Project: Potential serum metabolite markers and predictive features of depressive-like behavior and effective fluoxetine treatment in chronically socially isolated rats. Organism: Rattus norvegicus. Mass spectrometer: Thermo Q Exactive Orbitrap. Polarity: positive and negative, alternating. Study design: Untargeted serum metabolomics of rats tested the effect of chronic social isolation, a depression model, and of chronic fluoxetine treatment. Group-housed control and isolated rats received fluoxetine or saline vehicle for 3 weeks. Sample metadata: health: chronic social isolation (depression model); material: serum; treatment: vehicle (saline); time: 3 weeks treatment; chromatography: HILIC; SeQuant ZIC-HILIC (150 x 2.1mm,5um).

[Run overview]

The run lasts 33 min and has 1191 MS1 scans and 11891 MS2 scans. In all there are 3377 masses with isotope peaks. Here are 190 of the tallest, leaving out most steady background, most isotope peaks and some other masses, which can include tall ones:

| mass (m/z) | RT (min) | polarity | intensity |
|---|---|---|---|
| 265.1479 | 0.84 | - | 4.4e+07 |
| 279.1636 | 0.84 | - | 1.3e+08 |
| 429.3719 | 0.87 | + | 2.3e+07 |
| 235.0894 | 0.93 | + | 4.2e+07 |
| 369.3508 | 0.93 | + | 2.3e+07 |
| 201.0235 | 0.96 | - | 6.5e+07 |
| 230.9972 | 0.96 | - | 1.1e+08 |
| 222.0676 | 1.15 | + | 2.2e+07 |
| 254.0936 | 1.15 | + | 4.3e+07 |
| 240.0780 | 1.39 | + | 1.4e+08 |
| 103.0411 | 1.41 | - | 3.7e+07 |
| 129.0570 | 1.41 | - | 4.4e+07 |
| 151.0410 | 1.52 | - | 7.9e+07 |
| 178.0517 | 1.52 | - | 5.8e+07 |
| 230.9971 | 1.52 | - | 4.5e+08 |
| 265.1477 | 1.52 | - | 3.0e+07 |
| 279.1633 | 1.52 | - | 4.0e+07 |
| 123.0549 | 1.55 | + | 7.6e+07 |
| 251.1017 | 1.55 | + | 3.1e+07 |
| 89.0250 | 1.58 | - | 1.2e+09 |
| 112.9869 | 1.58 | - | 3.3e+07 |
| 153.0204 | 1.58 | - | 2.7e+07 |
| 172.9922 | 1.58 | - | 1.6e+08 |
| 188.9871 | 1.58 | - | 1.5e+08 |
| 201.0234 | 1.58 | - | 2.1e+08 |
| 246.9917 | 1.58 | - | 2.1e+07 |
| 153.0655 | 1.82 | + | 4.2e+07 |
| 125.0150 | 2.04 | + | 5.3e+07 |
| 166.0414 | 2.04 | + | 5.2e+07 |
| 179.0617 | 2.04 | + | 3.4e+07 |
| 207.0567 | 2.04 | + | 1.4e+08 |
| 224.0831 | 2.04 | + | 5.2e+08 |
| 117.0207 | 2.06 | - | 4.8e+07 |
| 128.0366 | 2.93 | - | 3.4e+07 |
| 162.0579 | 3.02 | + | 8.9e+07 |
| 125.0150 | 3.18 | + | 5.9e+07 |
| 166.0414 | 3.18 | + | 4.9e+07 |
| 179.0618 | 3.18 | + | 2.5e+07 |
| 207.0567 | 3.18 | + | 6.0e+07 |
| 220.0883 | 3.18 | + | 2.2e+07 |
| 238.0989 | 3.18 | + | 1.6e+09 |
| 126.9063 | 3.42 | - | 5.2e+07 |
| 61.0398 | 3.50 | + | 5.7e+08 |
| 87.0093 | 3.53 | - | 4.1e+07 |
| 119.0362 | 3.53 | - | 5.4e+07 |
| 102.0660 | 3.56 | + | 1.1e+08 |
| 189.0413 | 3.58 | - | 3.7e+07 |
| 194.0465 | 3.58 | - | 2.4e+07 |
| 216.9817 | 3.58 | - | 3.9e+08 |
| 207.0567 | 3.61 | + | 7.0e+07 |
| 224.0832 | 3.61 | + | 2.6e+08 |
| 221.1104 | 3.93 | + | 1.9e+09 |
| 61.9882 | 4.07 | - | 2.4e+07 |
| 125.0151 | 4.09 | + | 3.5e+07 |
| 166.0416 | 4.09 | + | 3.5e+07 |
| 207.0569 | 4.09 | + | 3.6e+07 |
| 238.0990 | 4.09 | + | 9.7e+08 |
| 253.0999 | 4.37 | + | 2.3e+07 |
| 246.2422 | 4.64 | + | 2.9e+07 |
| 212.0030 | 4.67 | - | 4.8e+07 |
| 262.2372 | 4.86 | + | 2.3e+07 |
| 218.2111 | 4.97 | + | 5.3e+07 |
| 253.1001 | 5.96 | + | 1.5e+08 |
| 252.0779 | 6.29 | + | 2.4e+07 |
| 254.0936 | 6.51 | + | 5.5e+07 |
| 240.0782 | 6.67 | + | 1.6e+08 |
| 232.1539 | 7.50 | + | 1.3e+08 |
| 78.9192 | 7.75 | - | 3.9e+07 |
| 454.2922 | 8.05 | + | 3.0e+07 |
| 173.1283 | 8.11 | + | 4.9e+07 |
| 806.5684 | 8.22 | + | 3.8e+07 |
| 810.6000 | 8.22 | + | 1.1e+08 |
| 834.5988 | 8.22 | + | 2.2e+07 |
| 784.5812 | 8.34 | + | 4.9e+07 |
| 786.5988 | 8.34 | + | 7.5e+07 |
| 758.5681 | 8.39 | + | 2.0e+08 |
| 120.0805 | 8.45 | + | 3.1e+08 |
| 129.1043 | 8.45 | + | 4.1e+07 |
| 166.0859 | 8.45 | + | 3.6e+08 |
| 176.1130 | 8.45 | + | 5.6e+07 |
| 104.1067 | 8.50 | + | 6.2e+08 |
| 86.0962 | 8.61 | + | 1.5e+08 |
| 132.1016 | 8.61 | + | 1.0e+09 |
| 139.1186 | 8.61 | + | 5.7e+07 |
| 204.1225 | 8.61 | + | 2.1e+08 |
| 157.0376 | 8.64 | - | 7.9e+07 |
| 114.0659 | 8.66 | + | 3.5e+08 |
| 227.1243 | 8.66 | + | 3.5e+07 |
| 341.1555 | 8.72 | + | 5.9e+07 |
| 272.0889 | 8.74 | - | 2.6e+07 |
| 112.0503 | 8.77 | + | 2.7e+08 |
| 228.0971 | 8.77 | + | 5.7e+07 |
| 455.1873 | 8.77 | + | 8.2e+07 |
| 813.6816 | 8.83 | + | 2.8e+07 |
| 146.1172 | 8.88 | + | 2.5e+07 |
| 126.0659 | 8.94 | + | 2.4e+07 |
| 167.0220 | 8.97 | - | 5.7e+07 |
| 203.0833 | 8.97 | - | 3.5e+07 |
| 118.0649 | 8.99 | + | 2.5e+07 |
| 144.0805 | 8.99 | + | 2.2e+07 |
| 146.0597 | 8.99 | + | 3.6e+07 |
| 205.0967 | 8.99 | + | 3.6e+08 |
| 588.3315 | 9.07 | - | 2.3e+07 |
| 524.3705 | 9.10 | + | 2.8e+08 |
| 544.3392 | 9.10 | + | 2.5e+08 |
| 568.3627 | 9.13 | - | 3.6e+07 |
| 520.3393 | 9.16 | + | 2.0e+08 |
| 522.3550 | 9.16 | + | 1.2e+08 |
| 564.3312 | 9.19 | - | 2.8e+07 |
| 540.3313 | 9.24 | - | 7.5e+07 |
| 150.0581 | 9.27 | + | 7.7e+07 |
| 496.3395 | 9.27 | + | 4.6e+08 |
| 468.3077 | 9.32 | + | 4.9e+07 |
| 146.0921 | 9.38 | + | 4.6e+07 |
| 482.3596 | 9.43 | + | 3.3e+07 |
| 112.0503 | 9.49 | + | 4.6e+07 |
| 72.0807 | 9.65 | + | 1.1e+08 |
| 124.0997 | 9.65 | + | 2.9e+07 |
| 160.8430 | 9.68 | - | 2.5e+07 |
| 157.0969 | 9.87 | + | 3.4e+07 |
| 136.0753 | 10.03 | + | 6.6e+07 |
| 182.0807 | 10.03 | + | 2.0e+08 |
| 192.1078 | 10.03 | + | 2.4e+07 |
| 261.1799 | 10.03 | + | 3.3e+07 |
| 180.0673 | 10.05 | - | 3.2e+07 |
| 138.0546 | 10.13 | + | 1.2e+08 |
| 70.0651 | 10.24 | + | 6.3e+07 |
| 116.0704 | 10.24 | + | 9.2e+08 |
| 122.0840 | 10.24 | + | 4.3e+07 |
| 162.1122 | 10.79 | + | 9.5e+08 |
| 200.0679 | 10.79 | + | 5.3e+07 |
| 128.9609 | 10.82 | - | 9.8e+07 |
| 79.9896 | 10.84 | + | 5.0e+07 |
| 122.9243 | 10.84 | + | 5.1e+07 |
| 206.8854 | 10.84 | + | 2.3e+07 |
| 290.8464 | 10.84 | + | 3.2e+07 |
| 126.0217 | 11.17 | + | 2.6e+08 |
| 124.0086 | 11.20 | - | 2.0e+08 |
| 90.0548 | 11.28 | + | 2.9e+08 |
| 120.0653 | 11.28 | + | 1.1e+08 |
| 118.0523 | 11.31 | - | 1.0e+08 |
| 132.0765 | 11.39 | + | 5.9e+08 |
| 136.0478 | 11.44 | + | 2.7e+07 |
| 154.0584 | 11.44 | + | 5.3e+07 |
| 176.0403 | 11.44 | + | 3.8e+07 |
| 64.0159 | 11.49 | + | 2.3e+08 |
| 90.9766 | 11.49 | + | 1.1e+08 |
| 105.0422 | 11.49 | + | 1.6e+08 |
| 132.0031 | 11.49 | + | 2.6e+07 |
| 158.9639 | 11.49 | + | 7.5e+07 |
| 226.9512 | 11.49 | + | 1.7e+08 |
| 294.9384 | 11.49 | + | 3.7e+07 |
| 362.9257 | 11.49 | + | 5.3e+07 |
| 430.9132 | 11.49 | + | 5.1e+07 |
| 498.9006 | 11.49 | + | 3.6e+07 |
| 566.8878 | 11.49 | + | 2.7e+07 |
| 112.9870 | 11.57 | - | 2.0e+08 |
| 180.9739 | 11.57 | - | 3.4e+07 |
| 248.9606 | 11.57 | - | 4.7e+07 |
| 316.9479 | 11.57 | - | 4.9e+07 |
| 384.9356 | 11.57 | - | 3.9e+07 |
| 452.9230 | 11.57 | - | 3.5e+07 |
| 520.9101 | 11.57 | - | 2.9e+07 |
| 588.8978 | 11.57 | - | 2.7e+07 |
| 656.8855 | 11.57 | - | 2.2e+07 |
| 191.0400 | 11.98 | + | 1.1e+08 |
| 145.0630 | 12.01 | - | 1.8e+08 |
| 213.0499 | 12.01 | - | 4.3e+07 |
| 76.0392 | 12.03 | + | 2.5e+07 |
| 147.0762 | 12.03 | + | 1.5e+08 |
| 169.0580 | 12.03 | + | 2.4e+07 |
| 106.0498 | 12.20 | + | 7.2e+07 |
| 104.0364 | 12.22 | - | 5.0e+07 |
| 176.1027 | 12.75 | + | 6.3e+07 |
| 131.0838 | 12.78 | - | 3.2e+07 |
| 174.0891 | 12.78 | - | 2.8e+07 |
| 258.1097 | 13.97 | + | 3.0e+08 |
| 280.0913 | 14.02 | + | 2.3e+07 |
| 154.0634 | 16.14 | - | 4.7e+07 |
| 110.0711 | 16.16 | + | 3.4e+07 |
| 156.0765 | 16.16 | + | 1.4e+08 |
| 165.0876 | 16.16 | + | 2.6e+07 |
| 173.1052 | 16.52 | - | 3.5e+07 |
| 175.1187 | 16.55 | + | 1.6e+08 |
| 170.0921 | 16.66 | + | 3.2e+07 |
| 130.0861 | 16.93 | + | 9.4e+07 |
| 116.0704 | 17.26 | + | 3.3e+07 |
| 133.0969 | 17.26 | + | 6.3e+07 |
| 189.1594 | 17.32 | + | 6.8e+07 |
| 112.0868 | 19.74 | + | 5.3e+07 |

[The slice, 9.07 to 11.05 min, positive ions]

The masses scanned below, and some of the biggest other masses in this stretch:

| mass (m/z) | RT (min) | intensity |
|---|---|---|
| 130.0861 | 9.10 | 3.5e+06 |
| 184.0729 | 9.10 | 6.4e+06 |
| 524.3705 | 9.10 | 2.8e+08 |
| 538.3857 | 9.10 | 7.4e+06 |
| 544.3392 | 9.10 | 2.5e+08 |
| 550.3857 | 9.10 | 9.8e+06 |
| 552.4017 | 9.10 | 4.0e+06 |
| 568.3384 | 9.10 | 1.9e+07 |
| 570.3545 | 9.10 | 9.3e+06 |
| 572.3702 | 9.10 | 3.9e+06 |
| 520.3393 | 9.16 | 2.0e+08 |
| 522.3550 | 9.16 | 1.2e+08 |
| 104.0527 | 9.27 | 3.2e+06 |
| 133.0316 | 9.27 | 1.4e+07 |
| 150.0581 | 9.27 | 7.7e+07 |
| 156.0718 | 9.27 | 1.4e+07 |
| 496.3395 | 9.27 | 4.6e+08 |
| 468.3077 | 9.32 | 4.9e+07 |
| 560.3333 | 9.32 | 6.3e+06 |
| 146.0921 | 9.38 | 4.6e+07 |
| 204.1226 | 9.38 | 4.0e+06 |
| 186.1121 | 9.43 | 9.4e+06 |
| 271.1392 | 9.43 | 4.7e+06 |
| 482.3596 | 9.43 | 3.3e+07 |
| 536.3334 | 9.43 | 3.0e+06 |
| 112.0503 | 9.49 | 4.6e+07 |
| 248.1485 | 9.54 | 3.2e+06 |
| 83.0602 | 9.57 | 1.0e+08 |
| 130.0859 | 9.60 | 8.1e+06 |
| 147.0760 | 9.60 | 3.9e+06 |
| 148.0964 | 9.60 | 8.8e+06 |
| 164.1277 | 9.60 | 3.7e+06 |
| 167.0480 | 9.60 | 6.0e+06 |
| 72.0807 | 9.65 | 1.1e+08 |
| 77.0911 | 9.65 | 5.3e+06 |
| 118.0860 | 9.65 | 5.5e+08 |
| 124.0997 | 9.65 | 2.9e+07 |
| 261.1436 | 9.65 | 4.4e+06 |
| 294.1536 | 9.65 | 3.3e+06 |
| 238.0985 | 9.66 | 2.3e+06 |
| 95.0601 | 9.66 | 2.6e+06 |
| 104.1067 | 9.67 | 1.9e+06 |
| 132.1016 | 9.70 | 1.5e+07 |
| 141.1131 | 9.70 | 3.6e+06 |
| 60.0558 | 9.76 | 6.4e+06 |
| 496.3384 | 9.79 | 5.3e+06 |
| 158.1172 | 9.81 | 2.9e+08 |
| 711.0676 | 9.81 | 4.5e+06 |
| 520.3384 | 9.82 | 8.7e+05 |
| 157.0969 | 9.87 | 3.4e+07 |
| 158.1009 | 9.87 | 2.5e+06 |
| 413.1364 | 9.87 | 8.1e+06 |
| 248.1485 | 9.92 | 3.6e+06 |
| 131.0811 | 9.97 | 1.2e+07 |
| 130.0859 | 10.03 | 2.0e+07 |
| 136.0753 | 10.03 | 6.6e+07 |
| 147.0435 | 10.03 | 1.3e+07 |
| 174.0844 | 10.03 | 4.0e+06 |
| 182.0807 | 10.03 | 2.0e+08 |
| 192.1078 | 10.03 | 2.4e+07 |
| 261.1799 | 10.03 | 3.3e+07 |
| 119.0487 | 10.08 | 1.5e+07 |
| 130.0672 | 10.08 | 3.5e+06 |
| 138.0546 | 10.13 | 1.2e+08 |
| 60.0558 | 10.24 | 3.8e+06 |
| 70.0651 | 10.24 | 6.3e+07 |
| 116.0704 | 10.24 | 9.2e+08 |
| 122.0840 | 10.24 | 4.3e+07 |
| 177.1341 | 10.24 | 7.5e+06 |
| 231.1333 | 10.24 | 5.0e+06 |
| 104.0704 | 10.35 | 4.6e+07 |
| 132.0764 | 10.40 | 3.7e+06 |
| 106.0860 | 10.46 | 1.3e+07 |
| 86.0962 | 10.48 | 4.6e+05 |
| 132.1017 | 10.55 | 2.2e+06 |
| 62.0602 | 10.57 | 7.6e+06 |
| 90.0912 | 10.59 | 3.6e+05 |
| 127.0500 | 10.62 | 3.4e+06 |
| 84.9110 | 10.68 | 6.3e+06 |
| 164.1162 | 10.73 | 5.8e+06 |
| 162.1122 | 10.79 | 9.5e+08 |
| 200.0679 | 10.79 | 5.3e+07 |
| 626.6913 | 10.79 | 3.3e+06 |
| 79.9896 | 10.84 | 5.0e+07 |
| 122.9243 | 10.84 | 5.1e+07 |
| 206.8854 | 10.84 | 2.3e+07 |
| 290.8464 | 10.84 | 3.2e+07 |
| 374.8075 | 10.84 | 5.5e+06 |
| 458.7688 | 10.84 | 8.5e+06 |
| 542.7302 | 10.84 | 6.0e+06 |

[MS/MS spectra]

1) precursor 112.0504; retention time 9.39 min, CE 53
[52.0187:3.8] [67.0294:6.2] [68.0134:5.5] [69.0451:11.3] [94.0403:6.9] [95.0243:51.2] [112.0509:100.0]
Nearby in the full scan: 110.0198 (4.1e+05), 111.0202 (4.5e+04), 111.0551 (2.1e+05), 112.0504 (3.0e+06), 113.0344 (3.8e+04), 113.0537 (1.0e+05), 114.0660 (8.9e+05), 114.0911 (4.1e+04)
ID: [M+H]+, C4H5N3O, Nc1ccnc(=O)[nH]1, Cytosine [level 2] Stereochemistry is not determined. Belongs to Diazines.
Assigned peaks:
52.0187 = C3H2N+ (CH4N2O lost)
67.0294 = C3H3N2+ (CH3NO lost)
68.0134 = C3H2NO+ (CH4N2 lost)
69.0451 = C3H5N2+ (HNCO lost)
94.0403 = C4H4N3+ (H2O lost)
95.0243 = C4H3N2O+ (NH3 lost)
112.0509 = C4H6N3O+ (precursor)

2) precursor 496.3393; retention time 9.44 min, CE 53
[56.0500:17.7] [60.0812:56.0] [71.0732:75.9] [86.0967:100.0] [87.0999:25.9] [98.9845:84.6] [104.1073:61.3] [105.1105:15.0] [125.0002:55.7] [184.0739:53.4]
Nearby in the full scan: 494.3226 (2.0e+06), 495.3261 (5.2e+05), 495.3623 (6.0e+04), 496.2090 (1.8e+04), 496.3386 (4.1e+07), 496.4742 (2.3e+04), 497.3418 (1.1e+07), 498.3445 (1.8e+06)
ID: Level 3: LPC 16:0 | C24H50NO7P | [M+H]+. The spectrum gives chain length, not branching or attachment site.
Assigned peaks:
56.0500 = C3H6N+
60.0812 = C3H10N+
86.0967 = C5H12N+
98.9845 = H4O4P+
104.1073 = C5H14NO+
125.0002 = C2H6O4P+
184.0739 = C5H15NO4P+

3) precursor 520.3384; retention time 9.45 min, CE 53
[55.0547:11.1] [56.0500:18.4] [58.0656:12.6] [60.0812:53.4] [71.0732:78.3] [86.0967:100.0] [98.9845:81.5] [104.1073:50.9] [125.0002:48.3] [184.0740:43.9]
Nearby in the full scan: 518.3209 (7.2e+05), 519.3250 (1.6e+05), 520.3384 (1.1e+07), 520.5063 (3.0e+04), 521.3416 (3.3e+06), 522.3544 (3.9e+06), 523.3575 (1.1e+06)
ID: lysophosphatidylcholine; LPC 18:2; C26H50NO7P; [M+H]+. Double-bond position and branching are not determined.
Assigned peaks:
55.0547 = C4H7+
56.0500 = C3H6N+
58.0656 = C3H8N+
60.0812 = C3H10N+
86.0967 = C5H12N+
98.9845 = H4O4P+
104.1073 = C5H14NO+
125.0002 = C2H6O4P+
184.0740 = C5H15NO4P+

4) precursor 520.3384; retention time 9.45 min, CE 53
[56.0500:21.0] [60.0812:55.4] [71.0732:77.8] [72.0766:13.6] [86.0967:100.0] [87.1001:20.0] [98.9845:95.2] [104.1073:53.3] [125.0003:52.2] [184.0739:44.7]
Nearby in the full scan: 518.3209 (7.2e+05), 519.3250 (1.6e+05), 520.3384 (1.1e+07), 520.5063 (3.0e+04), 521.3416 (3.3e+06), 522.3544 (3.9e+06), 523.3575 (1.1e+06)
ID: Fragments are those of a lysophosphatidylcholine. Mass fits LPC 18:2, C26H50NO7P, as [M+H]+.
Assigned peaks:
56.0500 = C3H6N+
60.0812 = C3H10N+
86.0967 = C5H12N+
98.9845 = H4O4P+
104.1073 = C5H14NO+
125.0003 = C2H6O4P+
184.0739 = C5H15NO4P+

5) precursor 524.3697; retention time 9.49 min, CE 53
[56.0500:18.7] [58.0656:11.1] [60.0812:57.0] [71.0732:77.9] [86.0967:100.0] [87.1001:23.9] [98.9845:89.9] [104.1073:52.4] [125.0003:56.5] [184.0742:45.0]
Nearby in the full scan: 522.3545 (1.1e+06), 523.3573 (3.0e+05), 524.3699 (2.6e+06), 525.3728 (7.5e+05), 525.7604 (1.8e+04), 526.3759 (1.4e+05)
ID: LPC 18:0, C26H54NO7P, [M+H]+; lysophosphatidylcholine by its class-specific fragments. The spectrum gives chain length, not branching or attachment site.
Assigned peaks:
56.0500 = C3H6N+
58.0656 = C3H8N+
60.0812 = C3H10N+
86.0967 = C5H12N+
98.9845 = H4O4P+
104.1073 = C5H14NO+
125.0003 = C2H6O4P+
184.0742 = C5H15NO4P+

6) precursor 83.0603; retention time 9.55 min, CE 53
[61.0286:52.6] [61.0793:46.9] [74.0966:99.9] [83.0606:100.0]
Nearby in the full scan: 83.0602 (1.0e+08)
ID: Best ion formula, uncertain: C4H7N2+. Some main peaks are unassigned, so the spectrum may be mixed.

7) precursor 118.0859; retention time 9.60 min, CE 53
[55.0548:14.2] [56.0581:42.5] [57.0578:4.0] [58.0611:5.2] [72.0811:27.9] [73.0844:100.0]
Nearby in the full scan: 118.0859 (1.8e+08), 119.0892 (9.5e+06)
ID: Composition C5H12NO2+; not identified further. Some main peaks are unassigned, so the spectrum may be mixed.

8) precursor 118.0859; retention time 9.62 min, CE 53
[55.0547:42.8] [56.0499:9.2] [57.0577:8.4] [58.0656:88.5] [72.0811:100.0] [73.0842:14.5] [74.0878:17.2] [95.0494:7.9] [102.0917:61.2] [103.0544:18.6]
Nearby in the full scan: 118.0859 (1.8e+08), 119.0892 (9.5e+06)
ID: Composition C5H12NO2+; not identified further.
Assigned peaks:
55.0547 = C4H7+ (CH5NO2 lost)
56.0499 = C3H6N+ (C2H6O2 lost)
58.0656 = C3H8N+ (C2H4O2 lost)
72.0811 = C4H10N+ (CH2O2 lost)

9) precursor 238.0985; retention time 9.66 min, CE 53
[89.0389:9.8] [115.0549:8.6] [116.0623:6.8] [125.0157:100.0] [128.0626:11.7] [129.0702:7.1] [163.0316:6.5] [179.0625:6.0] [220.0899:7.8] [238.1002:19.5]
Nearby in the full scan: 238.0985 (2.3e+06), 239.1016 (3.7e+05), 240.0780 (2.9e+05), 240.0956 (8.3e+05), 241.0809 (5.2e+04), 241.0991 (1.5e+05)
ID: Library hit: Ketamine; C13H16ClNO; [M+H]+; CNC1(c2ccccc2Cl)CCCCC1=O.
Assigned peaks:
89.0389 = C7H5+ (C6H12ClNO lost)
115.0549 = C9H7+ (C4H10ClNO lost)
125.0157 = C7H6Cl+ chlorobenzyl
128.0626 = C10H8+•
129.0702 = C10H9+ (C3H8ClNO lost)
163.0316 = C10H8Cl+ (C3H9NO lost)
238.1002 = C13H17ClNO+ (precursor)

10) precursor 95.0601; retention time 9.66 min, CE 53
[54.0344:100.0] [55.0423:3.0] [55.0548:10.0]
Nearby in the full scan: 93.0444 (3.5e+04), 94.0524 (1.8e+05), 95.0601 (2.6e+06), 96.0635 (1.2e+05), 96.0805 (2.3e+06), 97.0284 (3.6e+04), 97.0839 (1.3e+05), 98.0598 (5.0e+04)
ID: Composition C5H7N2+; not identified further.
Assigned peaks:
54.0344 = C3H4N+ (C2H3N lost)
55.0548 = C4H7+ (CN2 lost)

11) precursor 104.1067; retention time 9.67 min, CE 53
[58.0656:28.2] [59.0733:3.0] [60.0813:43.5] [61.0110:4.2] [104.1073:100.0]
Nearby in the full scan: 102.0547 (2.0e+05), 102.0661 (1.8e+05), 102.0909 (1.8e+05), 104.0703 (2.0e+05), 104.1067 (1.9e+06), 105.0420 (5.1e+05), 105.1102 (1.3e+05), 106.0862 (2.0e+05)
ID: [M]+ of C5H14NO: Choline, C[N+](C)(C)CCO. Class: Organonitrogen compounds.
Candidates for C5H14NO [M]+, with the chance of each:
Choline, C[N+](C)(C)CCO 92%
something else 8%
Assigned peaks:
58.0656 = C3H8N+ dimethyliminium
60.0813 = C3H10N+ protonated trimethylamine
104.1073 = C5H14NO+ (precursor)

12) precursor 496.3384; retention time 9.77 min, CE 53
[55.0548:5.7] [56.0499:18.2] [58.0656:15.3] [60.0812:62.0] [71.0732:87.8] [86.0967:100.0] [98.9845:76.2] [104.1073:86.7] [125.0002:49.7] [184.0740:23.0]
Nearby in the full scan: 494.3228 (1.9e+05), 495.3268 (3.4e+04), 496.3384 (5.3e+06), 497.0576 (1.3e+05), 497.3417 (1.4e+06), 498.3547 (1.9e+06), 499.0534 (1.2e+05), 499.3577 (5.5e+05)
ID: Composition C24H51NO7P+; not identified further.
Assigned peaks:
55.0548 = C4H7+
56.0499 = C3H6N+
58.0656 = C3H8N+
60.0812 = C3H10N+
86.0967 = C5H12N+
98.9845 = H4O4P+
104.1073 = C5H14NO+
125.0002 = C2H6O4P+
184.0740 = C5H15NO4P+

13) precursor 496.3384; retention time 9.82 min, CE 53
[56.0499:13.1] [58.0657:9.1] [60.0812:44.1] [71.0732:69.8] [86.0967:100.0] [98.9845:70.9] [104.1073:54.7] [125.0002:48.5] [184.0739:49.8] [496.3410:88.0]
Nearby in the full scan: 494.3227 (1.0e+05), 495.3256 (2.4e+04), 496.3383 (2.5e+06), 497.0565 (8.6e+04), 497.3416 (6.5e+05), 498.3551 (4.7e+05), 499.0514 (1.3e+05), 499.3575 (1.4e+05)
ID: Lipid: LPC 16:0 (C24H50NO7P, [M+H]+). Branching and the place of the chain on the backbone are not determined.
Assigned peaks:
56.0499 = C3H6N+
58.0657 = C3H8N+
60.0812 = C3H10N+
86.0967 = C5H12N+
98.9845 = H4O4P+
104.1073 = C5H14NO+
125.0002 = C2H6O4P+
184.0739 = C5H15NO4P+
496.3410 = C24H51NO7P+ (precursor)

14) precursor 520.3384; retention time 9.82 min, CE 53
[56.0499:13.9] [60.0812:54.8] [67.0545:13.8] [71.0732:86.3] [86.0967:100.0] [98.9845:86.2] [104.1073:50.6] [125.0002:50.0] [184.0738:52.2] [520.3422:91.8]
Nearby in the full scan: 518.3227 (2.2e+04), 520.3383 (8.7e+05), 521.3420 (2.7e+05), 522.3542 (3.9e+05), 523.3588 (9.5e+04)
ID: [M+H]+ of LPC 18:2, C26H50NO7P (rule-based lipid annotation). Double-bond position and branching are not determined.
Assigned peaks:
56.0499 = C3H6N+
60.0812 = C3H10N+
67.0545 = C5H7+
86.0967 = C5H12N+
98.9845 = H4O4P+
104.1073 = C5H14NO+
125.0002 = C2H6O4P+
184.0738 = C5H15NO4P+
520.3422 = C26H51NO7P+ (precursor)

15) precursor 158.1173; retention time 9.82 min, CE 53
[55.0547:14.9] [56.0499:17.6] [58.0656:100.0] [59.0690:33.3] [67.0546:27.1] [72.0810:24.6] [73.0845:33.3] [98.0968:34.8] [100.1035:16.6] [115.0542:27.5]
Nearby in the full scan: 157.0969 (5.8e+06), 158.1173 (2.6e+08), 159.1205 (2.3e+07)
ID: Composition C8H16NO2+; not identified further.
Assigned peaks:
55.0547 = C4H7+ (C4H9NO2 lost)
56.0499 = C3H6N+ (C5H10O2 lost)
58.0656 = C3H8N+ (C5H8O2 lost)
67.0546 = C5H7+ (C3H9NO2 lost)
72.0810 = C4H10N+ (C4H6O2 lost)
98.0968 = C6H12N+ (C2H4O2 lost)

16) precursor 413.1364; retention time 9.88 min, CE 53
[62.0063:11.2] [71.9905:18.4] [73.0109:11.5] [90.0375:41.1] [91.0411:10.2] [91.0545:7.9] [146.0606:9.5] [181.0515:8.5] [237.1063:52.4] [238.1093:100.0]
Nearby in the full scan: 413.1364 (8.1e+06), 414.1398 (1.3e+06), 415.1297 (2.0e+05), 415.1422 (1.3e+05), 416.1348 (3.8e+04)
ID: Best ion formula, uncertain: C18H25N2O7S+. Class: Organooxygen compounds. A better scan would help confirm this.
Assigned peaks:
62.0063 = CH4NS+
71.9905 = C2H2NS+
73.0109 = C3H5S+
90.0375 = C3H8NS+
91.0545 = C7H7+
146.0606 = C9H8NO+
237.1063 = C12H17N2OS+ (C6H8O6 lost)

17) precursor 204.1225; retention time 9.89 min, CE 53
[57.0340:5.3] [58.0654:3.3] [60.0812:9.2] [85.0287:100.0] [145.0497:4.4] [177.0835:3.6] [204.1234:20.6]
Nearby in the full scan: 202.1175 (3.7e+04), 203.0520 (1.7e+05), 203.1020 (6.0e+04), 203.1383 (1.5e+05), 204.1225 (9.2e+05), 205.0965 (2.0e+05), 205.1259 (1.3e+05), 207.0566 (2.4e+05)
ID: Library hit: Acetylcarnitine; C9H17NO4; [M+H]+; CC(=O)OC(CC(=O)[O-])C[N+](C)(C)C. In shorthand, CAR 2:0.
Assigned peaks:
57.0340 = C3H5O+ (C6H13NO3 lost)
58.0654 = C3H8N+ dimethyliminium
60.0812 = C3H10N+ protonated trimethylamine
85.0287 = C4H5O2+ acylcarnitine marker
204.1234 = C9H18NO4+ (precursor)

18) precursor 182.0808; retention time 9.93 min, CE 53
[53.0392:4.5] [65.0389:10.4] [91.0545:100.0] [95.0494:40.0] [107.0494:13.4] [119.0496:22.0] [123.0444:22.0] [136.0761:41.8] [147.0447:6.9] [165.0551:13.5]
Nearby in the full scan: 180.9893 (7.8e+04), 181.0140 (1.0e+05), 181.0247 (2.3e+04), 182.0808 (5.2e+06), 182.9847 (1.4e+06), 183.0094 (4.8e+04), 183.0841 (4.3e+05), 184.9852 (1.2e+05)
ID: [M+H]+, C9H11NO3, OC(=O)C(N)Cc1ccc(O)cc1, Tyrosine [level 2]. Compound class: Organic acids and derivatives > Carboxylic acids and derivatives.
Assigned peaks:
65.0389 = C5H5+ (C4H7NO3 lost)
91.0545 = C7H7+ benzyl/tropylium
95.0494 = C6H7O+ (C3H5NO2 lost)
107.0494 = C7H7O+ hydroxybenzyl
119.0496 = C8H7O+ (CH5NO2 lost)
123.0444 = C7H7O2+ (C2H5NO lost)
136.0761 = C8H10NO+ tyrosine immonium
147.0447 = C9H7O2+ (H2O + NH3 lost)
165.0551 = C9H9O3+ (NH3 lost)

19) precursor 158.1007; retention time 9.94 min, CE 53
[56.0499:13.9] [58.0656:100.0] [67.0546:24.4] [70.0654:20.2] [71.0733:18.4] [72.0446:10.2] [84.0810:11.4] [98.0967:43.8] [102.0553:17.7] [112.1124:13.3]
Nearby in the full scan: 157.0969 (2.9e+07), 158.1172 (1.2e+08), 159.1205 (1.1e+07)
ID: Formula: undetermined. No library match. The spectrum may be mixed.

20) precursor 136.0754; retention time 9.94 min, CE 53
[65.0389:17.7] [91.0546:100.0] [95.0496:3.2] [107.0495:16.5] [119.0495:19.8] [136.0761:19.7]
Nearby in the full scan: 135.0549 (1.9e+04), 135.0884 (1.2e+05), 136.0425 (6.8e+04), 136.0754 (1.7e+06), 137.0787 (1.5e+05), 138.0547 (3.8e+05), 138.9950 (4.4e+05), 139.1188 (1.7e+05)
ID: Composition C8H10NO+; not identified further. Class: Phenols. May be an in-source fragment.
Assigned peaks:
65.0389 = C5H5+ (C3H5NO lost)
91.0546 = C7H7+ (CH3NO lost)
107.0495 = C7H7O+ (CH3N lost)
119.0495 = C8H7O+ (NH3 lost)
136.0761 = C8H10NO+ (precursor)

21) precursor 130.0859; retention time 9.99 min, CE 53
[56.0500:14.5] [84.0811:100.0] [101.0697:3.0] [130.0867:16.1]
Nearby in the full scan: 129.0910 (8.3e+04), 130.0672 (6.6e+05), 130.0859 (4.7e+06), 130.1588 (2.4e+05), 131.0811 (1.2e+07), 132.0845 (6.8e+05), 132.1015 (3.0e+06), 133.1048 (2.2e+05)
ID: C6H12NO2+; most likely C6H11NO2 as [M+H]+. No structure assigned. Class: Carboxylic acids and derivatives.
Candidates for C6H11NO2 [M+H]+, with the chance of each:
Pipecolic acid, O=C(O)C1CCCCN1 19%
cycloleucine, NC1(C(=O)O)CCCC1 4%
N-Methyl-L-proline, CN1CCCC1C(=O)O 4%
something else 73%
Assigned peaks:
56.0500 = C3H6N+ (C3H6O2 lost)
84.0811 = C5H10N+ (CH2O2 lost)
130.0867 = C6H12NO2+ (precursor)

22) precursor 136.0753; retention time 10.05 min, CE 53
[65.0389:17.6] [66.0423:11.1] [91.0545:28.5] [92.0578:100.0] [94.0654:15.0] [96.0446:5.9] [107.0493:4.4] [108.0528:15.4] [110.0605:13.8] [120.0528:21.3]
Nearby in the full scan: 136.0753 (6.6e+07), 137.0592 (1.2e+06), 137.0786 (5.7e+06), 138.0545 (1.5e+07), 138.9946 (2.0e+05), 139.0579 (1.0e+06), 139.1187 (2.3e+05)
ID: Composition C8H10NO+; not identified further. Some main peaks are unassigned, so the spectrum may be mixed.

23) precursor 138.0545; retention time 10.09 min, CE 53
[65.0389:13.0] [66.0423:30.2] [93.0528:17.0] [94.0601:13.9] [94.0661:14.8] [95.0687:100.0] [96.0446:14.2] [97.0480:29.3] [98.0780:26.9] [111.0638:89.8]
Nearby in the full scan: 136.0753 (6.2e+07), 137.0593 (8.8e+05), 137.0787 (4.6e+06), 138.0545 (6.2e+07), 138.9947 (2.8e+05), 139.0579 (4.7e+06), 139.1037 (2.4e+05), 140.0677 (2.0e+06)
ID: Composition C7H8NO2+; not identified further. Some main peaks are unassigned, so the spectrum may be mixed.

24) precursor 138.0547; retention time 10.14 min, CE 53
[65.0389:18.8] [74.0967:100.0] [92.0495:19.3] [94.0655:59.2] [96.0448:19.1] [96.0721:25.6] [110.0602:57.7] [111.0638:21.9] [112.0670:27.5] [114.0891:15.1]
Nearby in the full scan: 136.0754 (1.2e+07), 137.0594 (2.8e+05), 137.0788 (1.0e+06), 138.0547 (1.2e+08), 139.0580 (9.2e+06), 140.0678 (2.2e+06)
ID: Composition C7H8NO2+; not identified further. Some main peaks are unassigned, so the spectrum may be mixed.

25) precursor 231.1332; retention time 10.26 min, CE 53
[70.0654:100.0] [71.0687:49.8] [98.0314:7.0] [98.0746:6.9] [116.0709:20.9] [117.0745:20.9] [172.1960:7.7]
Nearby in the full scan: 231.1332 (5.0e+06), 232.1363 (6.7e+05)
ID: Composition C10H19N2O4+; not identified further. A better scan would help confirm this.
Assigned peaks:
70.0654 = C4H8N+ (C6H11NO4 lost)
116.0709 = C5H10NO2+ (C5H9NO2 lost)

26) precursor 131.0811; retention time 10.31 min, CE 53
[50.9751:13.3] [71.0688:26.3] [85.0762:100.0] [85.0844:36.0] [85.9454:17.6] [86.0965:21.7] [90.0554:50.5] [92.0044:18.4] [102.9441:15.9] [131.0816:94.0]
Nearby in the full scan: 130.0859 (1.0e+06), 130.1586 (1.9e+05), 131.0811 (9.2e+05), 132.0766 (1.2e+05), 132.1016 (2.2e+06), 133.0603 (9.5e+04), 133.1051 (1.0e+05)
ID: Composition C5H11N2O2+; not identified further. Class: Carboxylic acids and derivatives. A better scan would help confirm this.
Assigned peaks:
85.0762 = C4H9N2+ (CH2O2 lost)
90.0554 = C3H8NO2+ (C2H3N lost)
131.0816 = C5H11N2O2+ (precursor)

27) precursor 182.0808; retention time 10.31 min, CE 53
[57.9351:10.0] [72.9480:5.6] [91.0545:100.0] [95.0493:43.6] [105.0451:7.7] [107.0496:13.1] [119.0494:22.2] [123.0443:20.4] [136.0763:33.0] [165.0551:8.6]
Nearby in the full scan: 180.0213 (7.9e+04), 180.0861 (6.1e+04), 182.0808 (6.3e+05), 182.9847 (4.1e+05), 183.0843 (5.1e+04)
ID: Likely Tyrosine, NC(Cc1ccc(O)cc1)C(=O)O (C9H11NO3, [M+H]+). Class: Carboxylic acids and derivatives.
Candidates for C9H11NO3 [M+H]+, with the chance of each:
Tyrosine, NC(Cc1ccc(O)cc1)C(=O)O 76%
something else 24%
Assigned peaks:
91.0545 = C7H7+ benzyl/tropylium
95.0493 = C6H7O+ (C3H5NO2 lost)
107.0496 = C7H7O+ hydroxybenzyl
119.0494 = C8H7O+ (CH5NO2 lost)
123.0443 = C7H7O2+ (C2H5NO lost)
136.0763 = C8H10NO+ tyrosine immonium
165.0551 = C9H9O3+ (NH3 lost)

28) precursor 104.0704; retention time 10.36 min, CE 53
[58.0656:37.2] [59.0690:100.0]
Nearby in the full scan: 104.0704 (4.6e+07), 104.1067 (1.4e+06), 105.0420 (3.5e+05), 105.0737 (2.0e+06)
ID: C4H10NO2+; most likely C4H9NO2 as [M+H]+. No structure assigned. Some main peaks are unassigned, so the spectrum may be mixed.

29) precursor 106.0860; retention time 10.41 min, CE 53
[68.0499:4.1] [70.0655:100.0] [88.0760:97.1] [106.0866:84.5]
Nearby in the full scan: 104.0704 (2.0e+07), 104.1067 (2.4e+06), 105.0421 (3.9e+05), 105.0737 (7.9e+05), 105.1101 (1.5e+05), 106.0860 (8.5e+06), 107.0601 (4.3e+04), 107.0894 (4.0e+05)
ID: [M+H]+ of C4H11NO2; probably Diethanolamine, OCCNCCO or a near isomer.
Candidates for C4H11NO2 [M+H]+, with the chance of each:
Diethanolamine, OCCNCCO 43%
something else 57%
Assigned peaks:
70.0655 = C4H8N+ (2 H2O lost)
88.0760 = C4H10NO+ (H2O lost)
106.0866 = C4H12NO2+ (precursor)

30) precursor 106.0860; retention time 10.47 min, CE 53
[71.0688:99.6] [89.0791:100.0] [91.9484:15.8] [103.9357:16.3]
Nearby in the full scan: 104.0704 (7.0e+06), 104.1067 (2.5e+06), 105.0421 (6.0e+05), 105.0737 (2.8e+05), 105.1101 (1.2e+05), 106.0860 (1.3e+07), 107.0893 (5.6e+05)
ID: Composition C4H12NO2+; not identified further. Some main peaks are unassigned, so the spectrum may be mixed.

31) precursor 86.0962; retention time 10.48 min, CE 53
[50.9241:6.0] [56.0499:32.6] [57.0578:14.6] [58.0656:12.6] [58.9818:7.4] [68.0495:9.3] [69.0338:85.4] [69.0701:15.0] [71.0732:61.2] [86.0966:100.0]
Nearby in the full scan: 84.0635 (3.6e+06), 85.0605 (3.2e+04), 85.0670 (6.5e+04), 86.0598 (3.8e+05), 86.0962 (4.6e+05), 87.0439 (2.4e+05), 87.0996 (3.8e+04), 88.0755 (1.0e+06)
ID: C5H12N+; most likely C5H11N as [M+H]+. No structure assigned.
Assigned peaks:
56.0499 = C3H6N+ (C2H6 lost)
58.0656 = C3H8N+ (C2H4 lost)
69.0701 = C5H9+ (NH3 lost)
86.0966 = C5H12N+ (precursor)

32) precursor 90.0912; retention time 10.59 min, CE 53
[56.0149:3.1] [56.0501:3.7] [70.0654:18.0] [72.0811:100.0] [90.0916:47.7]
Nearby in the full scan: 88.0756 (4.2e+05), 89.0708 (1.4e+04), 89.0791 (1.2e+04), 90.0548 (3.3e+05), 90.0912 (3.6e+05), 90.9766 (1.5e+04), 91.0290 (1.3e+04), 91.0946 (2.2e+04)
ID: Tentatively Dimethylethanolamine, CN(C)CCO or a related isomer (C4H11NO, [M+H]+). Class: Organonitrogen compounds.
Candidates for C4H11NO [M+H]+, with the chance of each:
Dimethylethanolamine, CN(C)CCO 45%
something else 55%
Assigned peaks:
72.0811 = C4H10N+ (H2O lost)
90.0916 = C4H12NO+ (precursor)

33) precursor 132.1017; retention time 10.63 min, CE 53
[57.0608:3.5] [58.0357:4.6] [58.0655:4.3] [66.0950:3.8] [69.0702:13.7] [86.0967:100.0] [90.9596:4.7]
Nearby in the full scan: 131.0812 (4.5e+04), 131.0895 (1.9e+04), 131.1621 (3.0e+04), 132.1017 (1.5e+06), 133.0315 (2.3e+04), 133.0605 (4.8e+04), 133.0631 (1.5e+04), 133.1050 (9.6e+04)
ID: Tentatively Isoleucine, CCC(C)C(N)C(=O)O or a related isomer (C6H13NO2, [M+H]+).
Candidates for C6H13NO2 [M+H]+, with the chance of each:
Isoleucine, CCC(C)C(N)C(=O)O 26%
Leucine, CC(C)CC(N)C(=O)O 9%
Norleucine, CCCCC(N)C(=O)O 3%
something else 62%
Assigned peaks:
58.0655 = C3H8N+ (C3H6O2 lost)
69.0702 = C5H9+ (CH5NO2 lost)
86.0967 = C5H12N+ (CH2O2 lost)

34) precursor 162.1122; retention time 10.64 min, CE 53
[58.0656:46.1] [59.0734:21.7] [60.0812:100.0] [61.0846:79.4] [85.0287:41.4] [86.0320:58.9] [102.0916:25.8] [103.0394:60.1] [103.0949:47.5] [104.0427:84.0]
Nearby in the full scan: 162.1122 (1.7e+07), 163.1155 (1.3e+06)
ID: Composition C7H16NO3+; not identified further. Some main peaks are unassigned, so the spectrum may be mixed.

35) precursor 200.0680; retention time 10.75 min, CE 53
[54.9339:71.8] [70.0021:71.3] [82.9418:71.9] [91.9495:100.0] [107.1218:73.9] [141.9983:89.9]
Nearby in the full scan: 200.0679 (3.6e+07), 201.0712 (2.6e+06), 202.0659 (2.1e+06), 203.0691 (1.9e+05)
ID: Composition C7H15KNO3+; not identified further. This ion alone may not settle the call. Some main peaks are unassigned, so the spectrum may be mixed.

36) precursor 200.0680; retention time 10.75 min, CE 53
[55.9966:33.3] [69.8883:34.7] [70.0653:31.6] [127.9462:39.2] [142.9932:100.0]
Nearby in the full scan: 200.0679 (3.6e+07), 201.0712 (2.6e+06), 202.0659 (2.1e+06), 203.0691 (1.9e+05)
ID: Best ion formula, uncertain: C7H15KNO3+. This ion alone may not settle the call. Some main peaks are unassigned, so the spectrum may be mixed.

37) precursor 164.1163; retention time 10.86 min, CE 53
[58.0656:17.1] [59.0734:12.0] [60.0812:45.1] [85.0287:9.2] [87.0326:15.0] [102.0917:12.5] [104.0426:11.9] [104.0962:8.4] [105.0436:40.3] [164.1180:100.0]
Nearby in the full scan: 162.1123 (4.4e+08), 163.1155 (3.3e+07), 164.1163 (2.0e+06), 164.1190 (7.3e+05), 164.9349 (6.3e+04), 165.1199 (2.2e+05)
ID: Mass differences fit C3H9N to 105.0436, C2H4O2 to 104.0962. Formula: undetermined. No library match.

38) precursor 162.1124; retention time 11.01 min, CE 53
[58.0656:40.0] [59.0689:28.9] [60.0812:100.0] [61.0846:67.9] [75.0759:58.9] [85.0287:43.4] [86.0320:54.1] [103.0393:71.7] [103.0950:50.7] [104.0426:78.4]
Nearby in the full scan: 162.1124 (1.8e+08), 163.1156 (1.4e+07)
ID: Composition C7H16NO3+; not identified further. Some main peaks are unassigned, so the spectrum may be mixed.

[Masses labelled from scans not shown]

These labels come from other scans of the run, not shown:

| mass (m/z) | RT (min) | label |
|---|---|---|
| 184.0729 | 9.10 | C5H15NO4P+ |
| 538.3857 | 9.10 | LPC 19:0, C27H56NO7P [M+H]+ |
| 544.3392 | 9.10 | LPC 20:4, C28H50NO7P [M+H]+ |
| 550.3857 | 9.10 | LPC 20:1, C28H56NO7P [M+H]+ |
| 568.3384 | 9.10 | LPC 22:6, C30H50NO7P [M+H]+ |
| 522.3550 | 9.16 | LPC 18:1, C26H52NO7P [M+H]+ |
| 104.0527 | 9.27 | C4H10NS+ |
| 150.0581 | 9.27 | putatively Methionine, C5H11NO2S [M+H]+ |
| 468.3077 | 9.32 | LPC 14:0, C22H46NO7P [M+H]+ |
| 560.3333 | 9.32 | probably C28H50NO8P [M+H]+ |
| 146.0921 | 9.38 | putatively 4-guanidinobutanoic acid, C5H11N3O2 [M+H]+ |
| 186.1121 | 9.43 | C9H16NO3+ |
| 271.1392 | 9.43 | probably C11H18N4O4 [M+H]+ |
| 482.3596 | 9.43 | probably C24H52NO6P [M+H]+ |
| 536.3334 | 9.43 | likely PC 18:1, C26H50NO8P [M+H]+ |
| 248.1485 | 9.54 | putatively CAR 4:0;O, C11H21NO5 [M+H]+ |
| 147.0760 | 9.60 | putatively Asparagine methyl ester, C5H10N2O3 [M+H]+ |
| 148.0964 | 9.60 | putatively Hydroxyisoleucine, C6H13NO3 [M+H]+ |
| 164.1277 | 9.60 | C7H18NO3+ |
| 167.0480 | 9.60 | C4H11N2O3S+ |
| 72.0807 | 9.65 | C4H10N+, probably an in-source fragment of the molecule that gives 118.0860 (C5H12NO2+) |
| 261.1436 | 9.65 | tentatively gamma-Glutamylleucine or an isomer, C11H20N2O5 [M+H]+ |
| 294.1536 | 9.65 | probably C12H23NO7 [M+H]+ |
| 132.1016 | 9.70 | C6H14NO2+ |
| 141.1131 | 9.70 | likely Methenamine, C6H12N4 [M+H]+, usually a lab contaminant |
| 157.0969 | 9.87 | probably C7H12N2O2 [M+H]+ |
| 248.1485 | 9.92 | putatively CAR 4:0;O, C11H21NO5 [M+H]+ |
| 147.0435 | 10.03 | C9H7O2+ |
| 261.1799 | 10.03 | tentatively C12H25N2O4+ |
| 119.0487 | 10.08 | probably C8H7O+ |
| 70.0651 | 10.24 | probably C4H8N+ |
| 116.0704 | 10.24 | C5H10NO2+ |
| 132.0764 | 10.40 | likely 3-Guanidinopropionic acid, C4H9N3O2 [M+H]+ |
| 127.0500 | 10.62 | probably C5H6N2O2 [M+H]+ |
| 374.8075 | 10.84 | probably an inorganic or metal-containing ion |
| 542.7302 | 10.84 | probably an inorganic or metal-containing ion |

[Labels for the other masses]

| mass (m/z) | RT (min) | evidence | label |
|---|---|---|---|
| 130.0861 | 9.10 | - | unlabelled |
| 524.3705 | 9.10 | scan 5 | LPC 18:0, C26H54NO7P [M+H]+ |
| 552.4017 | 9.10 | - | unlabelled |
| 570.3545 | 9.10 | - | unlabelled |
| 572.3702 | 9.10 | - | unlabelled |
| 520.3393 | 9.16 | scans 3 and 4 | LPC 18:2, C26H50NO7P [M+H]+ |
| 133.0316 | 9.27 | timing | probably [M+H-NH3]+ of the molecule that gives 150.0581 (putatively Methionine) |
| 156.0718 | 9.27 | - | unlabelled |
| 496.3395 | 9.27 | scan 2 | LPC 16:0, C24H50NO7P [M+H]+ |
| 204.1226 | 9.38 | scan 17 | putatively Acetylcarnitine, C9H17NO4 [M+H]+ |
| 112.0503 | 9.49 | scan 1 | putatively Cytosine, C4H5N3O [M+H]+ |
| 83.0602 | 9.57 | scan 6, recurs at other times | tentatively C4H7N2+ (the spectrum may be mixed) (perhaps background, or a peak's tail) |
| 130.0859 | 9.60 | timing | probably [M+H-H2O]+ of the molecule that gives 148.0964 (putatively Hydroxyisoleucine) |
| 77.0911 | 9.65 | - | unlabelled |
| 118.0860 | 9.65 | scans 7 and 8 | probably C5H12NO2+ (the spectrum may be mixed) |
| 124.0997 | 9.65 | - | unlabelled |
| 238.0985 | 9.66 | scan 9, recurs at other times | putatively Ketamine, C13H16ClNO [M+H]+ (perhaps background, or a peak's tail) |
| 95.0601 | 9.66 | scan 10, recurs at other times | C5H7N2+ (perhaps background, or a peak's tail) |
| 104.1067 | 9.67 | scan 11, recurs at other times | Choline, C5H14NO [M]+ (perhaps background, or a peak's tail) |
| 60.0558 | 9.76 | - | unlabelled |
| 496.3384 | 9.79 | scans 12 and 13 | LPC 16:0, C24H50NO7P [M+H]+ |
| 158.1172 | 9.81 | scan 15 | C8H16NO2+ |
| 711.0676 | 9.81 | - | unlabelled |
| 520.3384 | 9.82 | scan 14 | LPC 18:2, C26H50NO7P [M+H]+ |
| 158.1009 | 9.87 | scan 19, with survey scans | probably an isotope peak of 157.0969 |
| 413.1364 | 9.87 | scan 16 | tentatively C18H25N2O7S+ |
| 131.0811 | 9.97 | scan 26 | probably C5H11N2O2+ |
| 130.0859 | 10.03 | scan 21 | probably C6H11NO2 [M+H]+ |
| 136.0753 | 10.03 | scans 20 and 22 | C8H10NO+ |
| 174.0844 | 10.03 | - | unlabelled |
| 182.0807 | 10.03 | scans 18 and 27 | putatively Tyrosine, C9H11NO3 [M+H]+ |
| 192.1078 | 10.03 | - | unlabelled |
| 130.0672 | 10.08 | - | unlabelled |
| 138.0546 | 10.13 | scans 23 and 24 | probably C7H8NO2+ (the spectrum may be mixed) |
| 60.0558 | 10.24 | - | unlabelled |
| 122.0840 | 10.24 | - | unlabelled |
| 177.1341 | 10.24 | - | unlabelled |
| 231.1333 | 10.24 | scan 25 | probably C10H19N2O4+ |
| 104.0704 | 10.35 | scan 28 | probably C4H9NO2 [M+H]+ (the spectrum may be mixed) |
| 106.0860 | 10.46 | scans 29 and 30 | likely Diethanolamine or an isomer, C4H11NO2 [M+H]+, usually a lab contaminant |
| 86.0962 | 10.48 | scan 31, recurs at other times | probably C5H11N [M+H]+ (perhaps background, or a peak's tail) |
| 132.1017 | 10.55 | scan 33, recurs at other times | tentatively Isoleucine or an isomer, C6H13NO2 [M+H]+ (perhaps background, or a peak's tail) |
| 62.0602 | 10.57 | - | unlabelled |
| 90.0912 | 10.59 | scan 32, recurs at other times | tentatively Dimethylethanolamine or an isomer, C4H11NO [M+H]+ (perhaps background, or a peak's tail) |
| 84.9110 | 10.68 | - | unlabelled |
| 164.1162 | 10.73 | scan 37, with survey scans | probably an isotope peak of 162.1122 |
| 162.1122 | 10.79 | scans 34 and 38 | probably C7H16NO3+ (the spectrum may be mixed) |
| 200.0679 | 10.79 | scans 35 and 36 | probably C7H15KNO3+ (the spectrum may be mixed) |
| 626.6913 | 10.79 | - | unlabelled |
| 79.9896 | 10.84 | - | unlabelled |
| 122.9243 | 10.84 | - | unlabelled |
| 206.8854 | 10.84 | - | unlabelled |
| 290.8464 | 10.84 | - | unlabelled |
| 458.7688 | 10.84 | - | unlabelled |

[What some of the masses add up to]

- At 9.27 min, 2 masses probably come from one molecule, putatively Methionine (C5H11NO2S): 150.0581 [M+H]+ and 133.0316 [M+H-NH3]+.
- At 9.60 min, 2 masses probably come from one molecule, putatively Hydroxyisoleucine (C6H13NO3): 148.0964 [M+H]+ and 130.0859 [M+H-H2O]+.